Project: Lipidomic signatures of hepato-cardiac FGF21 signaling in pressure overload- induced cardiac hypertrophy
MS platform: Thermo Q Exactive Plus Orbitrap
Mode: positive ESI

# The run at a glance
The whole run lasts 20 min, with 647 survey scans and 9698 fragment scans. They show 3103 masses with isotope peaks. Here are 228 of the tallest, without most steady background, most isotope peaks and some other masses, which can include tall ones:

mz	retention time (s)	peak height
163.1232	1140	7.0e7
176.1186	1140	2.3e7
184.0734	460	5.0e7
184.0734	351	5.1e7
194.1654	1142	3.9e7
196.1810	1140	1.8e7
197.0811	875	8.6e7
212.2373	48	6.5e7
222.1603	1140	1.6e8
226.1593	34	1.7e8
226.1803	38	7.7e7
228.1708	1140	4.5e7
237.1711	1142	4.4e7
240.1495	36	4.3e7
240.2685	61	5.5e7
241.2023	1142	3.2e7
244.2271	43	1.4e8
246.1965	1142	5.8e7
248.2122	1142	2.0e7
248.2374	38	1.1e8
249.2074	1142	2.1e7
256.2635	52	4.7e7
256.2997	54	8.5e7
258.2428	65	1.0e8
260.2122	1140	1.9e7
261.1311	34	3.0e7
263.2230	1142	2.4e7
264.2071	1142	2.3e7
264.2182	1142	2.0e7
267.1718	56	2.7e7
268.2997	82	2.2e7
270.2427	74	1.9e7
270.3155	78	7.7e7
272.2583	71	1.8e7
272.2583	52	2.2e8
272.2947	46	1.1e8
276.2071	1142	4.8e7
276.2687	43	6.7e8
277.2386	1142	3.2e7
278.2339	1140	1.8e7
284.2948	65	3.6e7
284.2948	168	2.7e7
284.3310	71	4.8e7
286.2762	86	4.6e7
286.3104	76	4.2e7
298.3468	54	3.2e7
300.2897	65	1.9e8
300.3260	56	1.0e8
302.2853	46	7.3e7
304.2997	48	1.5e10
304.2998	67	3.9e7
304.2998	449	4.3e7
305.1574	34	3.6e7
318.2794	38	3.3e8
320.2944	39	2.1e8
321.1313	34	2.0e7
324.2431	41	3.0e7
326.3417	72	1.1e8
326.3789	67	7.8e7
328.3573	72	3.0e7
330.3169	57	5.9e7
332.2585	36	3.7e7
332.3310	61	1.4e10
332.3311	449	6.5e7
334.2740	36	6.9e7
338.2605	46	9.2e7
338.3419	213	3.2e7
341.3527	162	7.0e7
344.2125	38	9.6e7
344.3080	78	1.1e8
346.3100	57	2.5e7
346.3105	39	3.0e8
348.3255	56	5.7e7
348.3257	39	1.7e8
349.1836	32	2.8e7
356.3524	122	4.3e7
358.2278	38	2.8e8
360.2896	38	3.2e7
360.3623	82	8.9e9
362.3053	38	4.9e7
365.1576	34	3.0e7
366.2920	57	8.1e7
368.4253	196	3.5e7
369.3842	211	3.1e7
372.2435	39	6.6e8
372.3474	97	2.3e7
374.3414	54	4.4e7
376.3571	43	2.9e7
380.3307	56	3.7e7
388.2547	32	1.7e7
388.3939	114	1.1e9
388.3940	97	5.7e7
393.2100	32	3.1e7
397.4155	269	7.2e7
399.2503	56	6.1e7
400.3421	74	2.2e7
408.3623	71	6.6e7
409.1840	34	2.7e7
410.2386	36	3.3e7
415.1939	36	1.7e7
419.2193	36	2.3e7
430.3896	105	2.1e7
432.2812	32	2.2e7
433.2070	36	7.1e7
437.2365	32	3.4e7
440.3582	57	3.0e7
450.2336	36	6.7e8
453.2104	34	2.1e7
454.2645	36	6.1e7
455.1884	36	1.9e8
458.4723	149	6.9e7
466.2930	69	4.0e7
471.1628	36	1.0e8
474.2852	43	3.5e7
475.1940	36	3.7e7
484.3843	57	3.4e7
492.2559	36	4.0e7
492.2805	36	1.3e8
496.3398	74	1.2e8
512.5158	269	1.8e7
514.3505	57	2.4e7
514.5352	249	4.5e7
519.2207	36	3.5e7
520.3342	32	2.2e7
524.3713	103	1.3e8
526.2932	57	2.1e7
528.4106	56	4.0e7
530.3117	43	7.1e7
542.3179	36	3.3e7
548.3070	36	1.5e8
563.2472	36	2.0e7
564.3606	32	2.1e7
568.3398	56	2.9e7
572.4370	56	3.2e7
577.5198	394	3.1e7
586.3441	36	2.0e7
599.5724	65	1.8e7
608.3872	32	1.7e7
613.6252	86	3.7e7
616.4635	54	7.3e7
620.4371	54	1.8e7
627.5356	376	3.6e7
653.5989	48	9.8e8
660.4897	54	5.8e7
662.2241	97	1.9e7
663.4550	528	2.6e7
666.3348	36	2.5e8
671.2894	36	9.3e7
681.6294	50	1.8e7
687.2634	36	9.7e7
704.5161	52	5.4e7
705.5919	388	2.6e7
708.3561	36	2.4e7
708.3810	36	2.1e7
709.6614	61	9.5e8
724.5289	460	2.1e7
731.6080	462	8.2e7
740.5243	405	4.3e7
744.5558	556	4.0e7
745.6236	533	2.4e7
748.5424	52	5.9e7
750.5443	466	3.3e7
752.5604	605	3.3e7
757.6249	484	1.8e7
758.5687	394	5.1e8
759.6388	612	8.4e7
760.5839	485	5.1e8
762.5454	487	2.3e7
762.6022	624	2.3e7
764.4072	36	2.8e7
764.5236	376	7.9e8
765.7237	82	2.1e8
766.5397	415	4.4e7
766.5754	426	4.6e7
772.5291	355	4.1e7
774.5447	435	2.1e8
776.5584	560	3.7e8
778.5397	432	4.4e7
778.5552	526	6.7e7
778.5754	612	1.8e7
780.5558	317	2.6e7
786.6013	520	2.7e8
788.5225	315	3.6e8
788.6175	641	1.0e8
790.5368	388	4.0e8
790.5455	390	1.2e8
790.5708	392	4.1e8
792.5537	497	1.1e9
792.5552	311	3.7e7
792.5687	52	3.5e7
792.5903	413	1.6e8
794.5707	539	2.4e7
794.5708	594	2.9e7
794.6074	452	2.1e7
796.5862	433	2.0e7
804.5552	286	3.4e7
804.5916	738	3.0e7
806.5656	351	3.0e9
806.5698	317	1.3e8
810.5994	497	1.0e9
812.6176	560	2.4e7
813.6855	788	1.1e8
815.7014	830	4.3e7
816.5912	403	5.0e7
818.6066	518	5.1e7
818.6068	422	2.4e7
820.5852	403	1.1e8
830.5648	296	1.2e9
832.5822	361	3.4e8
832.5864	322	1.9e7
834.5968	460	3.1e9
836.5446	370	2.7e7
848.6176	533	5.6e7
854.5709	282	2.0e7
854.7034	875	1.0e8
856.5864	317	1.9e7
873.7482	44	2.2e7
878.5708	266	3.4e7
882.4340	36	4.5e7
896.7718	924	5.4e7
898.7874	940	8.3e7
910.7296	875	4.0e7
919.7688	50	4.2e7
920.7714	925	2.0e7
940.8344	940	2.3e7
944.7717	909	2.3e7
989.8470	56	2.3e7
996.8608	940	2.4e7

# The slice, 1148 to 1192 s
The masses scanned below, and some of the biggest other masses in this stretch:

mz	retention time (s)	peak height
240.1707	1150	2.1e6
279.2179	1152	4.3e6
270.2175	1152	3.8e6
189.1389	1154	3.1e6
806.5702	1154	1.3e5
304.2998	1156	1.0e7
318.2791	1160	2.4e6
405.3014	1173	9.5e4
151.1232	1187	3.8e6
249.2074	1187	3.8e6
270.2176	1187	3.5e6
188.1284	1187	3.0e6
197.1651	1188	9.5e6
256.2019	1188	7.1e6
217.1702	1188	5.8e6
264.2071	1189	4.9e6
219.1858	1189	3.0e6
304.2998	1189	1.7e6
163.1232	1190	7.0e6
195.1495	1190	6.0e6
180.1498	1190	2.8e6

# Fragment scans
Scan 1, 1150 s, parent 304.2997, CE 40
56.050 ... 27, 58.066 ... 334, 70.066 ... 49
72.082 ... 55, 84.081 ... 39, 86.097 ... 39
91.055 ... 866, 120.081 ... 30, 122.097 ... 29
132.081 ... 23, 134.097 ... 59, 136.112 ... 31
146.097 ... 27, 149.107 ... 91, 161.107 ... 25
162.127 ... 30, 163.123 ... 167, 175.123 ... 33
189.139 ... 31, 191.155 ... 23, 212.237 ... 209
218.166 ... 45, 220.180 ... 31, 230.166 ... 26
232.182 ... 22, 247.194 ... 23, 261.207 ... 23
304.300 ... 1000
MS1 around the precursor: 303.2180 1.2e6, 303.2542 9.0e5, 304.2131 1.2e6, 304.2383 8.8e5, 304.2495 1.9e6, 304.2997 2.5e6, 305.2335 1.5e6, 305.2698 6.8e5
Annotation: Likely Benzododecinium, CCCCCCCCCCCC[N+](C)(C)Cc1ccccc1 or a close isomer (C21H38N, [M]+). Likely class: Benzene and substituted derivatives. The spectrum may be mixed.

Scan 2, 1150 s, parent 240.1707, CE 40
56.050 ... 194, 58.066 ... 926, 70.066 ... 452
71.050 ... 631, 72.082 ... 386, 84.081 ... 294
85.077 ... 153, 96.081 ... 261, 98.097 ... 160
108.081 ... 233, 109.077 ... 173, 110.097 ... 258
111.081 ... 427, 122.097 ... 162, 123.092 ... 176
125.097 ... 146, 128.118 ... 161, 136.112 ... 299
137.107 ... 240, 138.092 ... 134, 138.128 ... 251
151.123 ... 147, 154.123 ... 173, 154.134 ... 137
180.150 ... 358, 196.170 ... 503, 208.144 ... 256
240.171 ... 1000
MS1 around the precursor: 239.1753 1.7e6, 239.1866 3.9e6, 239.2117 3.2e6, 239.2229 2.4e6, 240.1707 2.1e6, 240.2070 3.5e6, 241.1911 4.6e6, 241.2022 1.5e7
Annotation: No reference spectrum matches. Formula: undetermined. Mass differences fit C2H4O2 to 180.150. Small ions: 136.112 C9H14N+, 72.082 C4H10N+, 71.050 C4H7O+, 70.066 C4H8N+, 58.066 C3H8N+. Often a marker: 70.066 (proline immonium); isomers are possible. The spectrum may be mixed.

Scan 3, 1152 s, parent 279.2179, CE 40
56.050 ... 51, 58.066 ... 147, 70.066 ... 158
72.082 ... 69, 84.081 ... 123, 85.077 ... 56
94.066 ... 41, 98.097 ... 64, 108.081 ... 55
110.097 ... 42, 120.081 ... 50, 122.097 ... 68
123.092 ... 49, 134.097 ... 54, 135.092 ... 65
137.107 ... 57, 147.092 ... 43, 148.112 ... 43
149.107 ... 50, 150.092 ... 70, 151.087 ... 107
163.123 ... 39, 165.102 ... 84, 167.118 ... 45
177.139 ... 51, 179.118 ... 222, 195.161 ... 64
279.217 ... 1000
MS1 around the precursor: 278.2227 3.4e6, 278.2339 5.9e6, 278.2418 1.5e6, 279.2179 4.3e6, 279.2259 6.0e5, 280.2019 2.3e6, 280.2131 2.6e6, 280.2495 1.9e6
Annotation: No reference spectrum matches. Ranked ion formulas (unconfirmed): C15H27N4O+ 0.42. Small ions: 98.097 C6H12N+, 84.081 C5H10N+, 72.082 C4H10N+, 70.066 C4H8N+, 58.066 C3H8N+. Often a marker: 84.081 (lysine or pipecolate immonium), 70.066 (proline immonium); isomers are possible. The spectrum may be mixed.

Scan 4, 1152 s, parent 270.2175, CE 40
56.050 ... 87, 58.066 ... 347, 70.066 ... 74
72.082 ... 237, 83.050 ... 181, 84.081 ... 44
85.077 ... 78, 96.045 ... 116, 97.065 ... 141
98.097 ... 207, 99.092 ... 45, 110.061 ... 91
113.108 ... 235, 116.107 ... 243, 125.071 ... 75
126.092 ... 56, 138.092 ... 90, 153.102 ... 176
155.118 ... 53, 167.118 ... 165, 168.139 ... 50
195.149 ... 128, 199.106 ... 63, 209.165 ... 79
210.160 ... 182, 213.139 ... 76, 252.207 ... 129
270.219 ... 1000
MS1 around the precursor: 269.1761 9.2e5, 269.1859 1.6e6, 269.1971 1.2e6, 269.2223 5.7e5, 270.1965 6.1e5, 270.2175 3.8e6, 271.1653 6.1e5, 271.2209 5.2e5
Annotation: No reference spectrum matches. Ranked ion formulas (unconfirmed): C14H28N3O2+ 0.85. Top candidate: [M+H]+ of C14H27N3O2. Mass differences fit H2O to 252.207. Small ions: 113.108 C6H13N2+, 98.097 C6H12N+, 83.050 C5H7O+, 72.082 C4H10N+, 58.066 C3H8N+.

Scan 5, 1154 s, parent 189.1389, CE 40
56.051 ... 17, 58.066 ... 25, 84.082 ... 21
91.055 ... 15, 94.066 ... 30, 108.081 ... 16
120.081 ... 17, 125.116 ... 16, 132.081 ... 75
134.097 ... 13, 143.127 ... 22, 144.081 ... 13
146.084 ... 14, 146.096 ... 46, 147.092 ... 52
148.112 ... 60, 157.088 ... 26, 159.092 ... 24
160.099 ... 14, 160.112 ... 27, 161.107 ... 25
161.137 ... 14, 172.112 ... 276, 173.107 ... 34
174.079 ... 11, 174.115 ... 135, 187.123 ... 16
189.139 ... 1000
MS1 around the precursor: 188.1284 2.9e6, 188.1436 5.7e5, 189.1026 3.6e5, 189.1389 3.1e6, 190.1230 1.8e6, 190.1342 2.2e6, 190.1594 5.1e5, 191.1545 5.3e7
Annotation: Ion formula C12H17N2+; adduct and structure open.

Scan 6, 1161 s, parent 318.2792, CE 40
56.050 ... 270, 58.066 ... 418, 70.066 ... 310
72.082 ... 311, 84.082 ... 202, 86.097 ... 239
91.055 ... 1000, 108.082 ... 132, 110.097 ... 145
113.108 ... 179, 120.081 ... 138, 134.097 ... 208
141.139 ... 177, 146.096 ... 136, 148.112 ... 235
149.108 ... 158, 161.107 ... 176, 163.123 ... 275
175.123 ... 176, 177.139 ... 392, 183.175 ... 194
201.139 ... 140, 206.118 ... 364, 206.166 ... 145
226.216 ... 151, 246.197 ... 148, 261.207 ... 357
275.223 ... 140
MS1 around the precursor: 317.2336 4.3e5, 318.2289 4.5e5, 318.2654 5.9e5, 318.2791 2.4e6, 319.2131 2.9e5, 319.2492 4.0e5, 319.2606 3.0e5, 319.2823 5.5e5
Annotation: Tentative composition C21H36NO+.

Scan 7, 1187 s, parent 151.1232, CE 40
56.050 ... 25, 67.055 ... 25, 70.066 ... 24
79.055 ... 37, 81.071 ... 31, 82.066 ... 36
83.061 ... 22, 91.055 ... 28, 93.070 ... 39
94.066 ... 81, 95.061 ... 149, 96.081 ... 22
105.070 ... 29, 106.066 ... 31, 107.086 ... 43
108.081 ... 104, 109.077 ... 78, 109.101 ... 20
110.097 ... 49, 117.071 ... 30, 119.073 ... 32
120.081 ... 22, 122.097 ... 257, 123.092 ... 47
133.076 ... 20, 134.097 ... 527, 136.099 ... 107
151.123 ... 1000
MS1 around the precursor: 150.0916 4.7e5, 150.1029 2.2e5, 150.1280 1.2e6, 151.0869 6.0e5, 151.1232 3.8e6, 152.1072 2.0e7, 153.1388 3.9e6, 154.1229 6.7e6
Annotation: Ion formula C9H15N2+; adduct and structure open.

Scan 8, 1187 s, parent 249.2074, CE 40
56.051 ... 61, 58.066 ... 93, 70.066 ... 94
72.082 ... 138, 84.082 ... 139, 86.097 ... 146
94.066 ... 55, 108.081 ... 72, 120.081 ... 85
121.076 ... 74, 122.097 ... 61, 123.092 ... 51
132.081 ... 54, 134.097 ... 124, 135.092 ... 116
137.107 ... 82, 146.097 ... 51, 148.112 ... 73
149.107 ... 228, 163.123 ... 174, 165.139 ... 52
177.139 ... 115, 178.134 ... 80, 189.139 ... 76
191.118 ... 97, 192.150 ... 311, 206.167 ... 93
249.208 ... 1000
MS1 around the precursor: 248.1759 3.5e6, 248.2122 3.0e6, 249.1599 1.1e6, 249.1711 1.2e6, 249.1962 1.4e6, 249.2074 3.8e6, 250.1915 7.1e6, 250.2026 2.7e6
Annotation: Ion formula C14H25N4+; adduct and structure open. Another ion of the same compound would help confirm this.

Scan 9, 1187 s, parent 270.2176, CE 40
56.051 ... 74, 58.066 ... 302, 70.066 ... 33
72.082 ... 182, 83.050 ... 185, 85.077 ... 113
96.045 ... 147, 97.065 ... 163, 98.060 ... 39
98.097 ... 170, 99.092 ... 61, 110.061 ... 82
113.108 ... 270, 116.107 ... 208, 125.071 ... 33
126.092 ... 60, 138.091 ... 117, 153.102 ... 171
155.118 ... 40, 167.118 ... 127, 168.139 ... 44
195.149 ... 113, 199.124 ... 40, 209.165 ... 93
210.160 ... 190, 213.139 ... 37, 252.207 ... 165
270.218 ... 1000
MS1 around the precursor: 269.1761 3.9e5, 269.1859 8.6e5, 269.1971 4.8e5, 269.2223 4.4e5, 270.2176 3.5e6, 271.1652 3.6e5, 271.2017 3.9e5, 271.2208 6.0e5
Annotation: Ion C14H28N3O2+; neutral C14H27N3O2, RDBE 3; structure open.

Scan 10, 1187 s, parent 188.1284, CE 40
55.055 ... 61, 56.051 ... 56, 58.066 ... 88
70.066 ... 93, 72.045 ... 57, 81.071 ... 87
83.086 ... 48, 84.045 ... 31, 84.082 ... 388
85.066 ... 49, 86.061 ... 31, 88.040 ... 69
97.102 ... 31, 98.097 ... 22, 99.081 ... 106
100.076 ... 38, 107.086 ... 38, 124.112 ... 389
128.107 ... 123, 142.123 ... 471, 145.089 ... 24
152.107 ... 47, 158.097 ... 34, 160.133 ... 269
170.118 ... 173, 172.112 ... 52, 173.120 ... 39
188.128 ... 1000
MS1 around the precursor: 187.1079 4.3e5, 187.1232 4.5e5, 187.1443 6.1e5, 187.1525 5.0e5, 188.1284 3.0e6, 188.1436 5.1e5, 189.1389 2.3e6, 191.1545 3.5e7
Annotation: Ion formula C9H18NO3+; adduct and structure open.

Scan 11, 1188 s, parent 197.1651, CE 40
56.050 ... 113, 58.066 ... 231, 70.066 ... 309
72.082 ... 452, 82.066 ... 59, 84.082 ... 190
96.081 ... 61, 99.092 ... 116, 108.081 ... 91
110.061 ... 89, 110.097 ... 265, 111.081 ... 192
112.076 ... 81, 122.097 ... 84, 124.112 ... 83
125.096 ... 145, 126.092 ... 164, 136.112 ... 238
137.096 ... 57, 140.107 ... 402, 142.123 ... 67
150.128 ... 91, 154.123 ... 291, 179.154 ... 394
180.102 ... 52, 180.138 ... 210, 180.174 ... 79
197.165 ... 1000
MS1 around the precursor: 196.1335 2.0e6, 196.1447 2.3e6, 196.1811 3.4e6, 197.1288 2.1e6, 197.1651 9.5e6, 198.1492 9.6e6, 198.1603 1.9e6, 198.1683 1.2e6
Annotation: Ion formula C11H21N2O+; adduct and structure open.

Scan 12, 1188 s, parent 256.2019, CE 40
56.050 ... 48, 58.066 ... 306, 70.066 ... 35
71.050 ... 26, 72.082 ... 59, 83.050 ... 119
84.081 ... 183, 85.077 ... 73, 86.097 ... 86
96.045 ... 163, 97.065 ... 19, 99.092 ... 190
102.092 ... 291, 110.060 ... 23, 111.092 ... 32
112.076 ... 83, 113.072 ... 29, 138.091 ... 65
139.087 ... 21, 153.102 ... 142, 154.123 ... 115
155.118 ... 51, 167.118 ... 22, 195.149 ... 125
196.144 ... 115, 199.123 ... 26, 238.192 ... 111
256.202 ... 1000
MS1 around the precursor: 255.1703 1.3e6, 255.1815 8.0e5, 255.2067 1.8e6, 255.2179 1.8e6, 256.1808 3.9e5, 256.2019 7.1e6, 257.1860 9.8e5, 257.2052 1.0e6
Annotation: Level 4: C13H25N3O2 | [M+H]+.

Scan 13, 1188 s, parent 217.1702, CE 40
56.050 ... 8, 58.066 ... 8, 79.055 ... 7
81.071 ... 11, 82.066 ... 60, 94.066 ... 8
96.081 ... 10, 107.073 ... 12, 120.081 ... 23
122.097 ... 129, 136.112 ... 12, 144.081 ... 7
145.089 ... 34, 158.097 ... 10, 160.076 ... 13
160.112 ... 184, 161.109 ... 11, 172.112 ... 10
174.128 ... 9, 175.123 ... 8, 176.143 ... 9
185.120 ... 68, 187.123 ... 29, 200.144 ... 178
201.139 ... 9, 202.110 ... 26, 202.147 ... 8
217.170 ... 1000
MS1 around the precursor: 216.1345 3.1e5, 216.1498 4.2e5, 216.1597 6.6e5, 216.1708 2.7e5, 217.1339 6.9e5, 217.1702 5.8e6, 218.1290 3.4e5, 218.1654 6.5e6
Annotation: Likely formula C14H20N2 ([M+H]+, ion C14H21N2+).

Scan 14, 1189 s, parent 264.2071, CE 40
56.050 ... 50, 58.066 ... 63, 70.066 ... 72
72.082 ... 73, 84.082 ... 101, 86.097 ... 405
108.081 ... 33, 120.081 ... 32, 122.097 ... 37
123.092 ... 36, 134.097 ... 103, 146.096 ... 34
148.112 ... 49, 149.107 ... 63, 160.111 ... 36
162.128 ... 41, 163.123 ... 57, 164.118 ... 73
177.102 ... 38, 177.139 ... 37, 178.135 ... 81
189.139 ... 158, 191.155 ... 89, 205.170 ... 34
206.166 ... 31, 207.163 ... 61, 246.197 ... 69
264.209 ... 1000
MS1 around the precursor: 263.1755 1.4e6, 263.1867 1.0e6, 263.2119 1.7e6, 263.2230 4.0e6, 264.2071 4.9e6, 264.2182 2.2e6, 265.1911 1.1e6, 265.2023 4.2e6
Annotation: C15H26N3O+ fits the precursor's mass; [M+H]+ of C15H25N3O. Structure not assigned.

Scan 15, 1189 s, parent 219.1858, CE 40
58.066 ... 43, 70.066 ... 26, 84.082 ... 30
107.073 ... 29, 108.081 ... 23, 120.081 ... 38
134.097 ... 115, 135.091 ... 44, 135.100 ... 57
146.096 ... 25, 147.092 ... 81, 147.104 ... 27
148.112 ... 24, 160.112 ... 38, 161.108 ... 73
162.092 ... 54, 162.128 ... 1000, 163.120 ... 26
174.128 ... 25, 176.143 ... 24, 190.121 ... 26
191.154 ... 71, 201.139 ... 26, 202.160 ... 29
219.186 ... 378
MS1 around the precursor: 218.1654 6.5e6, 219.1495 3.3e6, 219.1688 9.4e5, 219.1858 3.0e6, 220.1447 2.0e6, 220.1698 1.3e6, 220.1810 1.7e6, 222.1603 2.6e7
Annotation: Likely formula C14H22N2 ([M+H]+, ion C14H23N2+).

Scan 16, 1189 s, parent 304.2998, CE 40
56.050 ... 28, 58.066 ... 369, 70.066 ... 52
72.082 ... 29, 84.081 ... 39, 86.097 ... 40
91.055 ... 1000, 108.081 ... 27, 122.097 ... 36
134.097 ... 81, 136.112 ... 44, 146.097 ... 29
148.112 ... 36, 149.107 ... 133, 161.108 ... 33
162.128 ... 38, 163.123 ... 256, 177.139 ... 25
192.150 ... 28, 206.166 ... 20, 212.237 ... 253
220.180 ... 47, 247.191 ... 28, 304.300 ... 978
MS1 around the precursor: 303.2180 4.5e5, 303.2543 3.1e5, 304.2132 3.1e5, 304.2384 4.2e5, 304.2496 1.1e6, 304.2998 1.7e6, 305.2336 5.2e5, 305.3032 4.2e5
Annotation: Likely Benzododecinium, CCCCCCCCCCCC[N+](C)(C)Cc1ccccc1 or a close isomer (C21H38N, [M]+). Likely class: Benzene and substituted derivatives. The spectrum may be mixed.

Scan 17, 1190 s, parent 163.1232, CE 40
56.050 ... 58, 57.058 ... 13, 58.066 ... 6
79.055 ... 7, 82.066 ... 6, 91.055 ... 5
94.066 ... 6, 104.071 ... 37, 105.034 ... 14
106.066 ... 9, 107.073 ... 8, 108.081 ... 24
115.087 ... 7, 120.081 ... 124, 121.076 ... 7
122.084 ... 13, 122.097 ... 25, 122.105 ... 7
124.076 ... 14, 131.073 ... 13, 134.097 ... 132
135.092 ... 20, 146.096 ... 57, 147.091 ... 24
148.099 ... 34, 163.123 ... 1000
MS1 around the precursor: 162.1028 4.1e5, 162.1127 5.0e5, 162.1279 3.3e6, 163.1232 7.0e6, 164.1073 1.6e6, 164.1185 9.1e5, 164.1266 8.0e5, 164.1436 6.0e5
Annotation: Ion formula C10H15N2+; adduct and structure open.

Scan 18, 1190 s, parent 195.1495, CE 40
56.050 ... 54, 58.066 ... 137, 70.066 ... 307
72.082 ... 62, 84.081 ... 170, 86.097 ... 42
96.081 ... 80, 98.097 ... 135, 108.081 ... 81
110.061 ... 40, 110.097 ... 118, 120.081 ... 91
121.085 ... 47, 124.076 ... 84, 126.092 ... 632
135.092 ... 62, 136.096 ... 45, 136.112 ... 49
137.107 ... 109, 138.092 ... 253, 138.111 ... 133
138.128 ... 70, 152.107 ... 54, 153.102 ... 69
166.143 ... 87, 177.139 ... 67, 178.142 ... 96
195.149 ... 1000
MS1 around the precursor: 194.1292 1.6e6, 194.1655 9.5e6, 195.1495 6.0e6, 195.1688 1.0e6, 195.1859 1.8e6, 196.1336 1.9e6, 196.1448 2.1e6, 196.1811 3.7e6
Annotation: Ion formula C11H19N2O+; adduct and structure open.

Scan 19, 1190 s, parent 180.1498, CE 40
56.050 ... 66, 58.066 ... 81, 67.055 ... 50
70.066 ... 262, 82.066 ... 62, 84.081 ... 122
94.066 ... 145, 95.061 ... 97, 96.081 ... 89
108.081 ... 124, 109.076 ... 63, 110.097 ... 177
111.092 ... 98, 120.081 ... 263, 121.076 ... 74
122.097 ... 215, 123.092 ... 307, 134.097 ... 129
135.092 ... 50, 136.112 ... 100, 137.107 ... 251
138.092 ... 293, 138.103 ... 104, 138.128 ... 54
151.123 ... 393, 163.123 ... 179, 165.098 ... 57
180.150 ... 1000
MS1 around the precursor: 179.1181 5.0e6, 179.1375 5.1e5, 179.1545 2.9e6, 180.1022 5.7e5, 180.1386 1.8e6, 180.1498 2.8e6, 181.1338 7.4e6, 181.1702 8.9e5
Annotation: Ion formula C10H18N3+; adduct and structure open.

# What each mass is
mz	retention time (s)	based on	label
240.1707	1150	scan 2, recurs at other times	unassigned (perhaps background, or a peak's tail)
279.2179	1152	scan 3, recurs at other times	unassigned (perhaps background, or a peak's tail)
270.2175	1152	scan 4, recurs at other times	unassigned (perhaps background, or a peak's tail)
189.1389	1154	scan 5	C12H17N2+
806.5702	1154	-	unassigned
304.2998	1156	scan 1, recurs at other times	likely Benzododecinium or an isomer, C21H38N [M]+ (the spectrum may be mixed), usually a lab contaminant (perhaps background, or a peak's tail)
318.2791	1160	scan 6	tentatively C21H36NO+
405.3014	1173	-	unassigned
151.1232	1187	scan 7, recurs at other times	C9H15N2+ (perhaps background, or a peak's tail)
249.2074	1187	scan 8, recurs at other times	probably C14H25N4+ (perhaps background, or a peak's tail)
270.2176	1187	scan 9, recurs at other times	C14H28N3O2+ (perhaps background, or a peak's tail)
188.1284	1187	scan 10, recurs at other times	C9H18NO3+ (perhaps background, or a peak's tail)
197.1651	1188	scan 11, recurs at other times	C11H21N2O+ (perhaps background, or a peak's tail)
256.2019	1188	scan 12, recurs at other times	probably C13H25N3O2 [M+H]+ (perhaps background, or a peak's tail)
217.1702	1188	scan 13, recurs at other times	probably C14H20N2 [M+H]+ (perhaps background, or a peak's tail)
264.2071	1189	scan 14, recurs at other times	probably C15H25N3O [M+H]+ (perhaps background, or a peak's tail)
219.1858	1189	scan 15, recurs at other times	probably C14H22N2 [M+H]+ (perhaps background, or a peak's tail)
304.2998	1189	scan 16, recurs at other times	likely Benzododecinium or an isomer, C21H38N [M]+ (the spectrum may be mixed), usually a lab contaminant (perhaps background, or a peak's tail)
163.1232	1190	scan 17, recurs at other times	C10H15N2+ (perhaps background, or a peak's tail)
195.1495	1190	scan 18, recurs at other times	C11H19N2O+ (perhaps background, or a peak's tail)
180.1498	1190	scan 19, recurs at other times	C10H18N3+ (perhaps background, or a peak's tail)